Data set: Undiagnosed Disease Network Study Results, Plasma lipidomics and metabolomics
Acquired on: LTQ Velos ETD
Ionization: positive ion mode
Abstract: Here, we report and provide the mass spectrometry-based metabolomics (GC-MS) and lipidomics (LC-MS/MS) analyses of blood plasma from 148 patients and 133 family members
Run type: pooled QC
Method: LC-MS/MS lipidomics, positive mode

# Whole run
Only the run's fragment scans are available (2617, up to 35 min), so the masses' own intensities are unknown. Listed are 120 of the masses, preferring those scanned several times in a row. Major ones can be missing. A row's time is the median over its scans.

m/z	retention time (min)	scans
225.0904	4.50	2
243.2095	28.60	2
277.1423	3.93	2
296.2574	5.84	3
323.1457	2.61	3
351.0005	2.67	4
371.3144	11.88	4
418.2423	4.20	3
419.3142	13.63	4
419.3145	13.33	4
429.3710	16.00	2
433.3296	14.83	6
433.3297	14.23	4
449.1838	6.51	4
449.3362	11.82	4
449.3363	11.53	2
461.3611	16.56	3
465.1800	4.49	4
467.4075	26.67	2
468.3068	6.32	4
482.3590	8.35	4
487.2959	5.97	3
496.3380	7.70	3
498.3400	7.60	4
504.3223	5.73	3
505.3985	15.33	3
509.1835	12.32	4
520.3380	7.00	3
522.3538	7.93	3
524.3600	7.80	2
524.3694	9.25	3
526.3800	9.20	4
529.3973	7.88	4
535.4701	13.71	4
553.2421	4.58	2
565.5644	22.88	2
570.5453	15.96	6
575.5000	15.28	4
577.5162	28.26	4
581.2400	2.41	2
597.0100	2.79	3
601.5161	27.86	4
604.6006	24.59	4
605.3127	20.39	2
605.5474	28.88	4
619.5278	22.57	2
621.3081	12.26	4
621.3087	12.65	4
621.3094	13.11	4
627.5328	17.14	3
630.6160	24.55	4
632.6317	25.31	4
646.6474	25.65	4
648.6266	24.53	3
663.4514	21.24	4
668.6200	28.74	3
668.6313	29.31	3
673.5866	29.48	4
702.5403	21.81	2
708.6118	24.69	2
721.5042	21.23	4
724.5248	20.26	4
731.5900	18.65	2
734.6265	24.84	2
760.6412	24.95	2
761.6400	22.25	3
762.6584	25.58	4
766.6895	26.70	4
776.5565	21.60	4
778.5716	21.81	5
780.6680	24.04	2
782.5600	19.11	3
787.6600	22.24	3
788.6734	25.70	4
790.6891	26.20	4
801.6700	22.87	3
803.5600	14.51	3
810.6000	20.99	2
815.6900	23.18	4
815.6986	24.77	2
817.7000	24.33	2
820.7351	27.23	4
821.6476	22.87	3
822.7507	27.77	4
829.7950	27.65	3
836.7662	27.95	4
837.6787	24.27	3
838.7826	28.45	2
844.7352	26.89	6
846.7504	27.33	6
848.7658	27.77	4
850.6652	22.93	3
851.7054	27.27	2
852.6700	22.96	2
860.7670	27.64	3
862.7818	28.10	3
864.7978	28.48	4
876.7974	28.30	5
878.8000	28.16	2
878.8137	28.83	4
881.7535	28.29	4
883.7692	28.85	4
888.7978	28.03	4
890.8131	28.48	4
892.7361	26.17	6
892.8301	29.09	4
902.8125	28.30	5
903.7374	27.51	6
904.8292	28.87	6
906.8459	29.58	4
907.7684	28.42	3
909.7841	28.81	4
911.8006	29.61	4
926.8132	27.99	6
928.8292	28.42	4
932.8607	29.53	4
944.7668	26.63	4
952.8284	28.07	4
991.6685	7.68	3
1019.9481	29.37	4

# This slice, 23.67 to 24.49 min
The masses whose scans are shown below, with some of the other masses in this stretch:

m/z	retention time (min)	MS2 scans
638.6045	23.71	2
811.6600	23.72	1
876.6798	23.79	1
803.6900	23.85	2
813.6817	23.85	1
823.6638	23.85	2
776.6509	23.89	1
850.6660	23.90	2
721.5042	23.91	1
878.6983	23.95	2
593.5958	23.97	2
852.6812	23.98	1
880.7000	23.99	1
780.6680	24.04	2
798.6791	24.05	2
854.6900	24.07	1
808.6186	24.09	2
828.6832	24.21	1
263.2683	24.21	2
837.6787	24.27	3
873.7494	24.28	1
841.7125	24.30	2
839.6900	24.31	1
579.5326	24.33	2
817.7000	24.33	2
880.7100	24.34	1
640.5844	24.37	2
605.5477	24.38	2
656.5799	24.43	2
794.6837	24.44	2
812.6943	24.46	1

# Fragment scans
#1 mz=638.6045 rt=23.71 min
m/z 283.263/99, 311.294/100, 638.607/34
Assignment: Composition C40H80NO4+; not identified further. Estimated probability 0.95.
Peak formulas, by exact mass: 283.263 C18H35O2+; 311.294 C20H39O2+; 638.607 C40H80NO4+ precursor

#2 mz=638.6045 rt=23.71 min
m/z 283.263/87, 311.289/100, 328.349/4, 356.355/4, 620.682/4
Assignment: Tentative composition C40H80NO4+. This scan alone may not settle the call.

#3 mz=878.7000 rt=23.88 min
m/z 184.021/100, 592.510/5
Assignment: Tentative composition C52H97NO7P+. This scan alone may not settle the call. Much of the strong signal is not assigned to this ion.

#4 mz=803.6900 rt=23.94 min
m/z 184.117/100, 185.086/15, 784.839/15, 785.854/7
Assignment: Tentative composition C46H94N2O6P+. What was isolated is the M+2 isotope of that ion.

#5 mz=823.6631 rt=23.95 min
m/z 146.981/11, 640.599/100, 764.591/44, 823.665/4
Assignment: Ion C46H93N2NaO6P+, likely [M+Na]+ of C46H93N2O6P; structure open. Estimated probability 0.92. Class: Sphingolipids.
Peak formulas, by exact mass: 146.981 C2H5NaO4P+; 764.591 C43H84NNaO6P+ (C3H9N lost); 823.665 C46H93N2NaO6P+ precursor

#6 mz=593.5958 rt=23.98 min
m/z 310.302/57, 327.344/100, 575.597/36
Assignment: Tentative composition C38H77N2O2+. This scan alone may not settle the call. Much of the strong signal is not assigned to this ion.

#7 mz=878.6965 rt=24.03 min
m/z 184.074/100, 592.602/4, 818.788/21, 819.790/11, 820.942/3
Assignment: Level 3: PC O-44:5 | C52H96NO7P | [M+H]+.

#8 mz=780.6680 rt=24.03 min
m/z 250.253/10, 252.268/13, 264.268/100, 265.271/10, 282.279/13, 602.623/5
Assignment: Ion C47H90NO7+, likely [M+H-H2O]+ of C47H91NO8; structure open. Estimated probability 0.99. Class: Sphingolipids.
Peak formulas, by exact mass: 250.253 C17H32N+; 252.268 C17H34N+; 264.268 C18H34N+; 282.279 C18H36NO+; 602.623 C41H80NO+ (C6H10O6 lost)

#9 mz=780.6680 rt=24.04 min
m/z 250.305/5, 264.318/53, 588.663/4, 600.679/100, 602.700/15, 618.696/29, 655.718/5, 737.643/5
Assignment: Composition C47H90NO7+; not identified further. This scan alone may not settle the call.

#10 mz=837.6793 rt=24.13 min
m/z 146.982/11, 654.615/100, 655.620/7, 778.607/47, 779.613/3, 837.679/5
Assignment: Probably SM 42:1;O2, C47H95N2O6P, as [M+Na]+. Estimated probability 0.83.
Peak formulas, by exact mass: 146.982 C2H5NaO4P+; 778.607 C44H86NNaO6P+ (C3H9N lost); 837.679 C47H95N2NaO6P+ precursor

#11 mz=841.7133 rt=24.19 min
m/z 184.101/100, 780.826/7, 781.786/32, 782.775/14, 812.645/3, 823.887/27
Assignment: Probably SM 44:2;O2, C49H97N2O6P, as [M+H]+. This scan alone may not settle the call. Estimated probability 0.76.

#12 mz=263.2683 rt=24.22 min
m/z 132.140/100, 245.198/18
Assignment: Tentative composition C14H35N2O2+. This scan alone may not settle the call. Much of the strong signal is not assigned to this ion.

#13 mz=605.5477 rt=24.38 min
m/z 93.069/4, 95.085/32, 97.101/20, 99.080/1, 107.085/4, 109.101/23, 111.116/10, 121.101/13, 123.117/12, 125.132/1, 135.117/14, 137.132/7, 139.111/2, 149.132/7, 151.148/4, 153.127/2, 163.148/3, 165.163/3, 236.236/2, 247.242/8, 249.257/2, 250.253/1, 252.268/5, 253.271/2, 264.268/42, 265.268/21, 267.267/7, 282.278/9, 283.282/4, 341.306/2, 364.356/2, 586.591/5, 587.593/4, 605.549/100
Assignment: Tentative composition C39H73O4+. Estimated probability 0.86. Class: Glycerolipids. This scan alone may not settle the call.
Peak formulas, by exact mass: 93.069 C7H9+; 95.085 C7H11+; 97.101 C7H13+; 107.085 C8H11+; 109.101 C8H13+; 111.116 C8H15+; 121.101 C9H13+; 123.117 C9H15+; 135.117 C10H15+; 137.132 C10H17+; 139.111 C9H15O+; 149.132 C11H17+; 151.148 C11H19+; 163.148 C12H19+; 165.163 C12H21+; 247.242 C18H31+; 249.257 C18H33+; 267.267 C18H35O+; 605.549 C39H73O4+ precursor

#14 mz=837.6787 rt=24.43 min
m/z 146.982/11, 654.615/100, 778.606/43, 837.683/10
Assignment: Probably SM 42:1;O2, C47H95N2O6P, as [M+Na]+. Estimated probability 0.83.
Peak formulas, by exact mass: 146.982 C2H5NaO4P+; 778.606 C44H86NNaO6P+ (C3H9N lost); 837.683 C47H95N2NaO6P+ precursor

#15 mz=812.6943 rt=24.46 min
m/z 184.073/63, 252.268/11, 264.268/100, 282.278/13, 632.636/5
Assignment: hexosylceramide; HexCer 18:1;O2/24:0; C48H93NO8; [M+H]+.
Peak formulas, by exact mass: 252.268 C17H34N+; 264.268 C18H34N+; 282.278 C18H36NO+

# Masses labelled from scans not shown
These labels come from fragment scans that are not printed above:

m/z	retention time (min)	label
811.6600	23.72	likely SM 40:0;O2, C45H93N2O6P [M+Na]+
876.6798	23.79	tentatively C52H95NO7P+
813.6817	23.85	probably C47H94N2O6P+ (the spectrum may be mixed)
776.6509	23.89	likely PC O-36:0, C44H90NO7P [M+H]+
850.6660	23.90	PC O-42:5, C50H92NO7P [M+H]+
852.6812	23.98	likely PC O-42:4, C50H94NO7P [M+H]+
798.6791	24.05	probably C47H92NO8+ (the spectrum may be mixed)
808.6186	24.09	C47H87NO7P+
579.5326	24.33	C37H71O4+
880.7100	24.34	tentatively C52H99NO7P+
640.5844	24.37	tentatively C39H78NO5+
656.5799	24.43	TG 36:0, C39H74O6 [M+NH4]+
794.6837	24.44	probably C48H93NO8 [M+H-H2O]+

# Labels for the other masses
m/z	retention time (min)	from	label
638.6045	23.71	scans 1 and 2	C40H80NO4+
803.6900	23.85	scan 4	perhaps an isotope peak of C46H94N2O6P+
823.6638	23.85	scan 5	probably C46H93N2O6P [M+Na]+
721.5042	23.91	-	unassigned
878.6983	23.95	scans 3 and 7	PC O-44:5, C52H96NO7P [M+H]+
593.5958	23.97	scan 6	tentatively C38H77N2O2+ (the spectrum may be mixed)
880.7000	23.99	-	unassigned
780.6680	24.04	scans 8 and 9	probably C47H91NO8 [M+H-H2O]+
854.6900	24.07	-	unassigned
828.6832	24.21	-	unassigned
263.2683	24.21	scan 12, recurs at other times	tentatively C14H35N2O2+ (the spectrum may be mixed) (perhaps background, or a peak's tail)
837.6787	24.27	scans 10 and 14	likely SM 42:1;O2, C47H95N2O6P [M+Na]+
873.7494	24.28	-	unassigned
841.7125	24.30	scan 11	likely SM 44:2;O2, C49H97N2O6P [M+H]+
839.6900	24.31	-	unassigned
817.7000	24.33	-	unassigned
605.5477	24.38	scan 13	tentatively C39H73O4+
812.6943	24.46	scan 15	HexCer 18:1;O2/24:0, C48H93NO8 [M+H]+